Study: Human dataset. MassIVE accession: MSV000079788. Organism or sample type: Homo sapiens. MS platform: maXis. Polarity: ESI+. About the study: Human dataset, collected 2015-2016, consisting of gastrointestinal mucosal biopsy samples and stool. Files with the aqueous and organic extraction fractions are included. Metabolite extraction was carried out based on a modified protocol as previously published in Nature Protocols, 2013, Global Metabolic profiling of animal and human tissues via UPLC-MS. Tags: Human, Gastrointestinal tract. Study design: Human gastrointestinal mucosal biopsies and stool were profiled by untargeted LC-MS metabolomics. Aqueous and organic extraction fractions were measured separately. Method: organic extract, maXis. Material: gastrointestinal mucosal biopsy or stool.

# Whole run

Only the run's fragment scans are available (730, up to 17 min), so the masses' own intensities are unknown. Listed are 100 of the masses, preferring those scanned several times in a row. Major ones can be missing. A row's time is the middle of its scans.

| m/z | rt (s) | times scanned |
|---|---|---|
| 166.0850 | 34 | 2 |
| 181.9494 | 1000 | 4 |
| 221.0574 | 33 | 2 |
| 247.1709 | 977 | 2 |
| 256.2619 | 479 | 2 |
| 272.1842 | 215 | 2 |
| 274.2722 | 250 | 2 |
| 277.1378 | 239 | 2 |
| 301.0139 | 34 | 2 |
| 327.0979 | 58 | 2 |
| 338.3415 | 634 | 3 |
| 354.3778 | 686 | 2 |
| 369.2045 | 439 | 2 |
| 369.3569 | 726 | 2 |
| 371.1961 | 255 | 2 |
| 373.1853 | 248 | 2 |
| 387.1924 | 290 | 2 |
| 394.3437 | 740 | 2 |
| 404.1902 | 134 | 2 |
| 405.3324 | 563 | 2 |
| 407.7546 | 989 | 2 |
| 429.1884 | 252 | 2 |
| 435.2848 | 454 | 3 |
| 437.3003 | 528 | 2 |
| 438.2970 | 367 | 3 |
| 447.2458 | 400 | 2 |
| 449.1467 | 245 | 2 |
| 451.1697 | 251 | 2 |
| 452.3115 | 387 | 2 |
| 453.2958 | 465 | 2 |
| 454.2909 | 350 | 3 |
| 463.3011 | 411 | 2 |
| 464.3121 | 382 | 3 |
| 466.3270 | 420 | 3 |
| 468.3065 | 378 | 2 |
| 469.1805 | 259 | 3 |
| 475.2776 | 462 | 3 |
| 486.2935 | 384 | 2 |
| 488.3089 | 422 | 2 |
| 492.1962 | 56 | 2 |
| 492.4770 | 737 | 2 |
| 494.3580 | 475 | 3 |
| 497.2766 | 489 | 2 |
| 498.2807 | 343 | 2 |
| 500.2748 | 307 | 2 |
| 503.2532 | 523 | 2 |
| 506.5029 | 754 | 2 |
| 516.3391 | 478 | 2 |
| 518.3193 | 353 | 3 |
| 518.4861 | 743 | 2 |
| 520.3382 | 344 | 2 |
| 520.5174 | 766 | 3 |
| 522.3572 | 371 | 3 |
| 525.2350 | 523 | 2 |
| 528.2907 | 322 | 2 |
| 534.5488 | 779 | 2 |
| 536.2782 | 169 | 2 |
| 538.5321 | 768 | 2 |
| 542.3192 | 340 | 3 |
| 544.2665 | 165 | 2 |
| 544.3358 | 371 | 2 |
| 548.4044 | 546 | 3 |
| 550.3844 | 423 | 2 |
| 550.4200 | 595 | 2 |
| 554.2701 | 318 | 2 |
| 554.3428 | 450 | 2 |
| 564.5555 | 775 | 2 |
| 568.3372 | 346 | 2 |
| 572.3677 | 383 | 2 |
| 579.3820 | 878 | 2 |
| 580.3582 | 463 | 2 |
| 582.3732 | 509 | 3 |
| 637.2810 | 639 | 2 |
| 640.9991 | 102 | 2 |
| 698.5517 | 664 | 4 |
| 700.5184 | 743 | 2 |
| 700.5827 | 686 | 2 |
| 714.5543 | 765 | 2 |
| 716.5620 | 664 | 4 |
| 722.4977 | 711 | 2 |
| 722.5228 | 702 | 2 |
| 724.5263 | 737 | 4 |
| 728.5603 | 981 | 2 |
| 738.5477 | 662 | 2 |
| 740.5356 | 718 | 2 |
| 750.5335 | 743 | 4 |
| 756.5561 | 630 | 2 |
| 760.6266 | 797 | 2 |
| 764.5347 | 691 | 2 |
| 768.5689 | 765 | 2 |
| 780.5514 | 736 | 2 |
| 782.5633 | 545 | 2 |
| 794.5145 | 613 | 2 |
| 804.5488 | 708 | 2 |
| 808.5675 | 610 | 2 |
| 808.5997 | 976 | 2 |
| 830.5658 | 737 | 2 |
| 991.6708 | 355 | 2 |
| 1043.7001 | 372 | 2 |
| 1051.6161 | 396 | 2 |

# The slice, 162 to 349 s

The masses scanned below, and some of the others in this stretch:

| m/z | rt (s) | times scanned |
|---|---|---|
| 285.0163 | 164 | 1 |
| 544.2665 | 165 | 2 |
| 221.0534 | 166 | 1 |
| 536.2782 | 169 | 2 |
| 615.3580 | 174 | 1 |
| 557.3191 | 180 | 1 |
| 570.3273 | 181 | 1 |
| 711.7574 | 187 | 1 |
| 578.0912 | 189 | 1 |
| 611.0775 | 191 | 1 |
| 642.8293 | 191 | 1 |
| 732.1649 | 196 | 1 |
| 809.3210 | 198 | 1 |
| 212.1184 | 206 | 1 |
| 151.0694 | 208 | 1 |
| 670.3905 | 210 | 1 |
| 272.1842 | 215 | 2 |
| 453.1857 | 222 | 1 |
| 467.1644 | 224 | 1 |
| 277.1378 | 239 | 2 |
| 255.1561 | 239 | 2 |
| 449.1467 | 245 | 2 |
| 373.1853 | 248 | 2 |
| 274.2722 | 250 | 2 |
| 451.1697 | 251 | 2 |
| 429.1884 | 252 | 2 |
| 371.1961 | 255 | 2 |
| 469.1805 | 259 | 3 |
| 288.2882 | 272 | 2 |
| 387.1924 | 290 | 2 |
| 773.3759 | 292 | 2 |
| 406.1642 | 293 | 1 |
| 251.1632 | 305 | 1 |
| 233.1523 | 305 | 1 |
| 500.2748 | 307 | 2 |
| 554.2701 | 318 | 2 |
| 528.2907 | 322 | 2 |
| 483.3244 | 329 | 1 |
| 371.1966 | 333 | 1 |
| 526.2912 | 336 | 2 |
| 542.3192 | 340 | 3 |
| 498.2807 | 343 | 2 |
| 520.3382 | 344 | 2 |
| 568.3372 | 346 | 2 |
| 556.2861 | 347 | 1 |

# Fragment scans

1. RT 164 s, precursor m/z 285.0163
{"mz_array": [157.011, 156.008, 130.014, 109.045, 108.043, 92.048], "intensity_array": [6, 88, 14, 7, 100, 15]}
Candidate ion formulas, none certain: C10H9N2O6S+ 0.63. The first would be C10H8N2O6S as [M+H]+. Under C10H9N2O6S+: fragments: 130.014 C4H4NO4+, 108.043 C6H6NO+.

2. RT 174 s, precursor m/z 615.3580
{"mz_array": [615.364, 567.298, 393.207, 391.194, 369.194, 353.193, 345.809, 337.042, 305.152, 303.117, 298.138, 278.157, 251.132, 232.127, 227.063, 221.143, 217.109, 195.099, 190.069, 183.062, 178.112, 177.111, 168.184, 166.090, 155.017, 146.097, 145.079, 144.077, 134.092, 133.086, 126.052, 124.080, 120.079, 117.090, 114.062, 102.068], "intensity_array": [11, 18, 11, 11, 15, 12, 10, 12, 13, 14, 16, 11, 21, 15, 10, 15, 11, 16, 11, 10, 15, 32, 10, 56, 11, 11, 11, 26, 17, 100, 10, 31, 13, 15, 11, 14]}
Fragments with one fitting formula: 146.097 C10H12N+.

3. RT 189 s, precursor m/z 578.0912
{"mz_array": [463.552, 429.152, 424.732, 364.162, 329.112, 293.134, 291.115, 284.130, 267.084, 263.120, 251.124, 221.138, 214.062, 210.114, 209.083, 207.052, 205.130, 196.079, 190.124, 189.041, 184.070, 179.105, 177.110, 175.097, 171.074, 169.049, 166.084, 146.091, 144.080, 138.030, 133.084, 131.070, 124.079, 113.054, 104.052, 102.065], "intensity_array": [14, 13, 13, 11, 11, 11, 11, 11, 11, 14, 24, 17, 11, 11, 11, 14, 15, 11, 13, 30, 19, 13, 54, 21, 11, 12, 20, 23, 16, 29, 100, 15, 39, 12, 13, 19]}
Fragments with one fitting formula: 146.091 C5H12N3O2+, 144.080 C10H10N+.

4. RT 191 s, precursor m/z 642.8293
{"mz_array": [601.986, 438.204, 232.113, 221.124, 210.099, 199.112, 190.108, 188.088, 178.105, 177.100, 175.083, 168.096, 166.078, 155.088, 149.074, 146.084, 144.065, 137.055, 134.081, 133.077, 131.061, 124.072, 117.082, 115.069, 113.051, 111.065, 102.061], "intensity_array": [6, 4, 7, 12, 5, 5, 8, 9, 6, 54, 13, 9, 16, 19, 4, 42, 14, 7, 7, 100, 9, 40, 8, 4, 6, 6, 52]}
Fragments with one fitting formula: 144.065 C6H10NO3+, 111.065 C4H7N4+.

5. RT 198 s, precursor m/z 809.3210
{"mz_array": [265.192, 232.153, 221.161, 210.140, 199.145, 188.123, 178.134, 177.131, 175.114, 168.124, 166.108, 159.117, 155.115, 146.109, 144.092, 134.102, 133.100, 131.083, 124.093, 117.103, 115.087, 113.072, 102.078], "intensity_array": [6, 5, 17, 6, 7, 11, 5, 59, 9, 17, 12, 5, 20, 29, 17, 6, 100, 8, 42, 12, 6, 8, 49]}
Fragments with one fitting formula: 117.103 C5H13N2O+, 115.087 C5H11N2O+.

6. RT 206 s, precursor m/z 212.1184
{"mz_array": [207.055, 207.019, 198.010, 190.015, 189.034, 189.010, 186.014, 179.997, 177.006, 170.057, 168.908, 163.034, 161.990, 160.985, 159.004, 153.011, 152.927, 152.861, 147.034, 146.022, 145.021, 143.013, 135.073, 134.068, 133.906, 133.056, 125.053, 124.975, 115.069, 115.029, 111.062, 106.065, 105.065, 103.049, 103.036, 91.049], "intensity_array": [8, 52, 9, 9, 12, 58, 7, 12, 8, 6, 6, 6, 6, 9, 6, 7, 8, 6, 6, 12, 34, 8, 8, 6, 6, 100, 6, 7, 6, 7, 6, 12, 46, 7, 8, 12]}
Fragments with one fitting formula: 106.065 C7H8N+, 105.065 C3H9N2O2+.

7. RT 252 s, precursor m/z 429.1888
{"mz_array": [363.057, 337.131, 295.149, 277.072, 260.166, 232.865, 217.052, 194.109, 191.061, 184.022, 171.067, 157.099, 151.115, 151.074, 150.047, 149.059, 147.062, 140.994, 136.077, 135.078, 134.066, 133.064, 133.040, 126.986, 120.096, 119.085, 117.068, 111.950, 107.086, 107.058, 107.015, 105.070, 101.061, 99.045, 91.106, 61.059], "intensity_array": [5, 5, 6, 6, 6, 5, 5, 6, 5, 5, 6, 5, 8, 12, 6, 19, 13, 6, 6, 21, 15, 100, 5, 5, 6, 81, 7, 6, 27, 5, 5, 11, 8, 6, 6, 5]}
Best ion formula, uncertain: C24H29O7+. (p = 0.80).
Peaks: 99.045 = C5H7O2+; 105.070 = C8H9+; 107.086 = C8H11+; 119.085 = C9H11+; 133.064 = C9H9O+; 149.059 = C9H9O2+; 151.074 = C9H11O2+; 295.149 = C23H19+

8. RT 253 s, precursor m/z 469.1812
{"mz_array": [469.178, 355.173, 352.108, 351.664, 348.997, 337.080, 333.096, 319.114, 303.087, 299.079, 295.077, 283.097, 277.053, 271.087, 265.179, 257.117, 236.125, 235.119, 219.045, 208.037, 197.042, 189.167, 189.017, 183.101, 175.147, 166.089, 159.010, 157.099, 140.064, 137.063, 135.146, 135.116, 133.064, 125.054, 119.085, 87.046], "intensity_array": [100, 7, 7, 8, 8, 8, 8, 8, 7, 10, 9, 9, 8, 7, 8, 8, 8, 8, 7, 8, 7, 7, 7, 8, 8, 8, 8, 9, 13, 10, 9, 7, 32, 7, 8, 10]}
Best ion formula, uncertain: C24H30NaO8+. This scan alone may not settle the call. (p = 0.73).
Structure candidates for C24H30O8 [M+Na]+, most likely first: Desaspidin, CCCC(=O)C1=C(O)C(Cc2c(OC)cc(O)c(C(=O)CCC)c2O)=C(O)C(C)(C)C1=O, p=0.16; Flavaspidic acid, CCCC(=O)C1=C(O)C(Cc2c(O)c(C)c(O)c(C(=O)CCC)c2O)=C(O)C(C)(C)C1=O, p=0.03; Phloraspidinol, CCCC(=O)c1c(O)cc(OC)c(Cc2c(O)c(C(=O)CCC)c(O)c(C)c2OC)c1O, p=0.03; not listed, p=0.78
Peaks: 119.085 = C9H11+; 133.064 = C9H9O+; 135.116 = C10H15+; 175.147 = C13H19+; 183.101 = C10H15O3+; 197.042 = C7H10NaO5+; 257.117 = C16H17O3+; 265.179 = C16H25O3+; 283.097 = C17H15O4+; 295.077 = C12H16NaO7+; 303.087 = C16H15O6+; 469.178 = C24H30NaO8+ (precursor)

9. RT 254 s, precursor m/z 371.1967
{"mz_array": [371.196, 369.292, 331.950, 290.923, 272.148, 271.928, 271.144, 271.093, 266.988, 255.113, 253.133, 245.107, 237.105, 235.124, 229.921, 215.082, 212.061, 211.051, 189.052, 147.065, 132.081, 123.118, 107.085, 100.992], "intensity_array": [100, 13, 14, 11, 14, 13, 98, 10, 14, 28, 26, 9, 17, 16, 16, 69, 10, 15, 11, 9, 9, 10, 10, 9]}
Best ion formula, uncertain: C21H27N2O4+. This scan alone may not settle the call. (p = 0.85).
Peaks: 107.085 = C8H11+; 132.081 = C9H10N+; 147.065 = C6H11O4+; 189.052 = C11H9O3+; 211.051 = C12H7N2O2+; 215.082 = C12H11N2O2+; 253.133 = C16H17N2O+; 255.113 = C15H15N2O2+; 271.093 = C16H15O4+; 271.144 = C16H19N2O2+; 371.196 = C21H27N2O4+ (precursor)

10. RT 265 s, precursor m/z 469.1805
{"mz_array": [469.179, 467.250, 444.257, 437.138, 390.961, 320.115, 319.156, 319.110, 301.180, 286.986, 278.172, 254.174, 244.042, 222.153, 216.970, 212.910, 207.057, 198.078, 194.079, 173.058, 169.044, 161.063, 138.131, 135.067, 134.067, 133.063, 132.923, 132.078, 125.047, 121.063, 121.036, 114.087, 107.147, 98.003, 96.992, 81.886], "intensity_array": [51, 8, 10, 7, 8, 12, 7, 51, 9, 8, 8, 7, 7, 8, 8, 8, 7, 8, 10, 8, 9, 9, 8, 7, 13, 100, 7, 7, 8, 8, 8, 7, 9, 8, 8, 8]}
Best ion formula, uncertain: C24H30NaO8+. This scan alone may not settle the call. (p = 0.64).
Structure candidates for C24H30O8 [M+Na]+, most likely first: Desaspidin, CCCC(=O)C1=C(O)C(Cc2c(OC)cc(O)c(C(=O)CCC)c2O)=C(O)C(C)(C)C1=O, p=0.14; Flavaspidic acid, CCCC(=O)C1=C(O)C(Cc2c(O)c(C)c(O)c(C(=O)CCC)c2O)=C(O)C(C)(C)C1=O, p=0.03; Phloraspidinol, CCCC(=O)c1c(O)cc(OC)c(Cc2c(O)c(C(=O)CCC)c(O)c(C)c2OC)c1O, p=0.03; not listed, p=0.80
Peaks: 96.992 = C4HO3+; 121.063 = C6H10NaO+; 133.063 = C7H10NaO+; 173.058 = C11H9O2+; 301.180 = C19H25O3+; 469.179 = C24H30NaO8+ (precursor)

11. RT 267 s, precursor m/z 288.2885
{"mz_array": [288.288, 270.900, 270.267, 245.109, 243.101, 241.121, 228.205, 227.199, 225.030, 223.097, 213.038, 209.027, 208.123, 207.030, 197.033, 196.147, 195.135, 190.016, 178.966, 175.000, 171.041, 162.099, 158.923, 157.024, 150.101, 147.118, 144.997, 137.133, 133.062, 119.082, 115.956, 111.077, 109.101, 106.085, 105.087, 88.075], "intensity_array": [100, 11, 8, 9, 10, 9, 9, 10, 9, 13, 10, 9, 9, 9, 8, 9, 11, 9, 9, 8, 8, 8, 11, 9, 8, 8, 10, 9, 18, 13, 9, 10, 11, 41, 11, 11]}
Best ion formula, uncertain: C17H38NO2+.

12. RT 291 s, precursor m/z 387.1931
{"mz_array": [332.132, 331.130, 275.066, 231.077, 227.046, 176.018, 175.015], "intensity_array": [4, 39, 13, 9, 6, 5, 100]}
Best ion formula, uncertain: C19H32O6P+. (p = 0.66).
Structure candidates for C19H31O6P [M+H]+, most likely first: CC(C)(C)c1ccc(OP2(=O)OCC(CO)(CO)CO2)c(C(C)(C)C)c1 (in silico), p=0.18; not listed, p=0.82
Peaks: 175.015 = C6H8O4P+; 227.046 = C10H12O4P+; 231.077 = C10H16O4P+; 275.066 = C11H16O6P+; 331.130 = C15H24O6P+ (C4H8 lost)

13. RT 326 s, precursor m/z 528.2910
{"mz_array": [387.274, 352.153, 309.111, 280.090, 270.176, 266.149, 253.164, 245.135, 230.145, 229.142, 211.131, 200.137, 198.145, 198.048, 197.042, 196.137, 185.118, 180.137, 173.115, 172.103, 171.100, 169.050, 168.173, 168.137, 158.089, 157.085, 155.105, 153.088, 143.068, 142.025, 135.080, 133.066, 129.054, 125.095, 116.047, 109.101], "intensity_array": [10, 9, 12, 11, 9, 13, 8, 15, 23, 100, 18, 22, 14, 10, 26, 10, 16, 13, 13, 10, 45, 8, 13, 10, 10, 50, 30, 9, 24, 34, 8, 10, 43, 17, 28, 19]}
Neutral losses: C2H8NO4P to 387.274. Fragments with one fitting formula: 168.173 C11H22N+, 109.101 C8H13+.

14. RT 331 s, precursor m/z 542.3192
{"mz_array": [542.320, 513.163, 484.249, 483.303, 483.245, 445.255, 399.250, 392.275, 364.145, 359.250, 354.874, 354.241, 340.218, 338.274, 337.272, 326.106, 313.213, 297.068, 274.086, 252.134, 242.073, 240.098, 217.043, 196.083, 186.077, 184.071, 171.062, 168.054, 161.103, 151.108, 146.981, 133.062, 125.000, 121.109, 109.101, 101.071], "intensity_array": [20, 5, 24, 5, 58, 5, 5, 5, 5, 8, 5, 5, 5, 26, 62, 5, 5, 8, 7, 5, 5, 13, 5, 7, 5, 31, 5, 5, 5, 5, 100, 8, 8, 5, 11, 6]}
Best ion formula, uncertain: C26H50NNaO7P+. (p = 0.57). Class: Glycerophospholipids.
Peaks: 109.101 = C8H13+; 133.062 = C7H10NaO+; 146.981 = C2H5NaO4P+; 151.108 = C8H16NaO+; 171.062 = C6H12NaO4+; 364.145 = C13H28NNaO7P+; 483.245 = C23H41NaO7P+ (C3H9N lost); 542.320 = C26H50NNaO7P+ (precursor)

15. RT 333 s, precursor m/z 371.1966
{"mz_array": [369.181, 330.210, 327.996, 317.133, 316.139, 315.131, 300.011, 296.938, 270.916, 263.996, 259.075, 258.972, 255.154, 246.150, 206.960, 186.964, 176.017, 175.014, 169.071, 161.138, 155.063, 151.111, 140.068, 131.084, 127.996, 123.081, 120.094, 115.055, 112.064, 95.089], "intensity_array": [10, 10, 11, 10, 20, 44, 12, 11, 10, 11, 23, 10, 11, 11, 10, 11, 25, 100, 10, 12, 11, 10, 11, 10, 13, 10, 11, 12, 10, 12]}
Best ion formula, uncertain: C21H27N2O4+. This scan alone may not settle the call.

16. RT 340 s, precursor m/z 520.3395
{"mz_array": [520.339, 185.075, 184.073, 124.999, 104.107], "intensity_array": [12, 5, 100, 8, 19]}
lysophosphatidylcholine; LPC 18:2; C26H50NO7P; [M+H]+. The chain is known only by its carbons and double bonds.
Peaks: 104.107 = C5H14NO+; 124.999 = C2H6O4P+; 520.339 = C26H51NO7P+ (precursor)

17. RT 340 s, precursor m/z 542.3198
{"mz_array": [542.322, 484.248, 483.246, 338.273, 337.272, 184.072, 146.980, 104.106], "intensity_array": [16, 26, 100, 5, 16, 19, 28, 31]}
Appears at about the same time as scan 16, and the two masses fit one molecule, C26H50NO7P, as [M+H]+ there and [M+Na]+ here. So this ion is probably C26H50NNaO7P+.
Peaks: 104.106 = C5H14NO+; 146.980 = C2H5NaO4P+; 483.246 = C23H41NaO7P+ (C3H9N lost); 542.322 = C26H50NNaO7P+ (precursor)

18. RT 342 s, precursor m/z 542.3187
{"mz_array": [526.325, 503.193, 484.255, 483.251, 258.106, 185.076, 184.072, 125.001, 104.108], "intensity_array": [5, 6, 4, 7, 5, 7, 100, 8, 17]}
Appears at about the same time as scan 16, and the two masses fit one molecule, C26H50NO7P, as [M+H]+ there and [M+Na]+ here. So this ion is probably C26H50NNaO7P+.
Peaks: 104.108 = C5H14NO+

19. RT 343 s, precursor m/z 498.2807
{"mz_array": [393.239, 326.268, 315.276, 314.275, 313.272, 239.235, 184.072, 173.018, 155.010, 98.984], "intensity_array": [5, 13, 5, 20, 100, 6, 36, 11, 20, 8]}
Probably LPS 16:0, C22H44NO9P, as [M+H]+. (p = 0.74).
Peaks: 98.984 = H4O4P+; 155.010 = C3H8O5P+; 239.235 = C16H31O+; 313.272 = C19H37O3+; 326.268 = C19H36NO3+; 393.239 = C19H38O6P+

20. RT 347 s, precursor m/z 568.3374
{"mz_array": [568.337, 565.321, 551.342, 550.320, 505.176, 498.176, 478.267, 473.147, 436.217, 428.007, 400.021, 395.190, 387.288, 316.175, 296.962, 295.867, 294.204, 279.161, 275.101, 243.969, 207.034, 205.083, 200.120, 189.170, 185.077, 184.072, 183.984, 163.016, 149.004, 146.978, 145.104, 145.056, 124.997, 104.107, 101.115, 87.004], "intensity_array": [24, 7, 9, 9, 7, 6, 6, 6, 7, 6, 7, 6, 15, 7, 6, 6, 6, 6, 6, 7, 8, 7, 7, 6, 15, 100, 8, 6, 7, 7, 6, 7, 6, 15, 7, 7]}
A weak lead: LPC 22:6, C30H50NO7P, [M+H]+. (p = 0.61).
Peaks: 104.107 = C5H14NO+; 294.204 = C17H28NO3+; 387.288 = C25H39O3+; 478.267 = C26H41NO5P+ (C4H10O2 lost); 568.337 = C30H51NO7P+ (precursor)

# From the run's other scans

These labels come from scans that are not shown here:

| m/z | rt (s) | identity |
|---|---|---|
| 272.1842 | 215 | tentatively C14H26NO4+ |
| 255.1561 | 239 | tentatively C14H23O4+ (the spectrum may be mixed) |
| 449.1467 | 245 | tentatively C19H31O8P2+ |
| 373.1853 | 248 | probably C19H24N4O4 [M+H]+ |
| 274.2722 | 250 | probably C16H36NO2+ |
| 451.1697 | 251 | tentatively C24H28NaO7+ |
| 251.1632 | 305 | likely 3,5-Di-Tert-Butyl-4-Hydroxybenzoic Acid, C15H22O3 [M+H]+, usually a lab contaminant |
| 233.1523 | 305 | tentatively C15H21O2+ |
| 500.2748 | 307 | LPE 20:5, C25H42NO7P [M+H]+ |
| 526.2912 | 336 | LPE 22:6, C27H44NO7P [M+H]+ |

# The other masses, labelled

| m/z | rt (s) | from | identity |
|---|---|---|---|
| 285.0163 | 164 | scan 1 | unlabelled |
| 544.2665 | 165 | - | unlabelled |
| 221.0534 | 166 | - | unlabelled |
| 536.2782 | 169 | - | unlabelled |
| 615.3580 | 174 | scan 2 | unlabelled |
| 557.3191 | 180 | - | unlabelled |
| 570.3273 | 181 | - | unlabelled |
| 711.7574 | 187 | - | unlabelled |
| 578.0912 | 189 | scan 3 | unlabelled |
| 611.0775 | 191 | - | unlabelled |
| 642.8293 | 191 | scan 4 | unlabelled |
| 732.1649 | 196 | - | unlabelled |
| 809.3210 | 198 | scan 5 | unlabelled |
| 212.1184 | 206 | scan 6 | unlabelled |
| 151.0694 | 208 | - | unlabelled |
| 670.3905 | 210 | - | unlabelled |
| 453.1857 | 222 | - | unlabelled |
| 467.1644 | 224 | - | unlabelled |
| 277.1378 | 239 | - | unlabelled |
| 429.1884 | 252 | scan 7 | tentatively C24H29O7+ |
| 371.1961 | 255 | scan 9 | tentatively C21H27N2O4+ |
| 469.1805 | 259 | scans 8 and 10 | tentatively C24H30NaO8+ |
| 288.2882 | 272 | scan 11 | tentatively C17H38NO2+ |
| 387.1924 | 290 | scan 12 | tentatively C19H32O6P+ |
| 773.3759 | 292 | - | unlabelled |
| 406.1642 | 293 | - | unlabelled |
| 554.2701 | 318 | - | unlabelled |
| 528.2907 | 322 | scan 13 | unlabelled |
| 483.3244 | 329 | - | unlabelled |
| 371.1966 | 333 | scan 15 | tentatively C21H27N2O4+ |
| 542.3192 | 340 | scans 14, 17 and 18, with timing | probably [M+Na]+ of the molecule that gives 520.3382 (LPC 18:2) |
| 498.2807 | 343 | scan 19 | likely LPS 16:0, C22H44NO9P [M+H]+ |
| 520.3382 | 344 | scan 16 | LPC 18:2, C26H50NO7P [M+H]+ |
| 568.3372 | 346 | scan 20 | tentatively LPC 22:6, C30H50NO7P [M+H]+ |
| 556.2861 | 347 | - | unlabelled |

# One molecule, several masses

- At 344 s, 2 masses probably come from one molecule, LPC 18:2 (C26H50NO7P): 520.3382 [M+H]+ and 542.3192 [M+Na]+.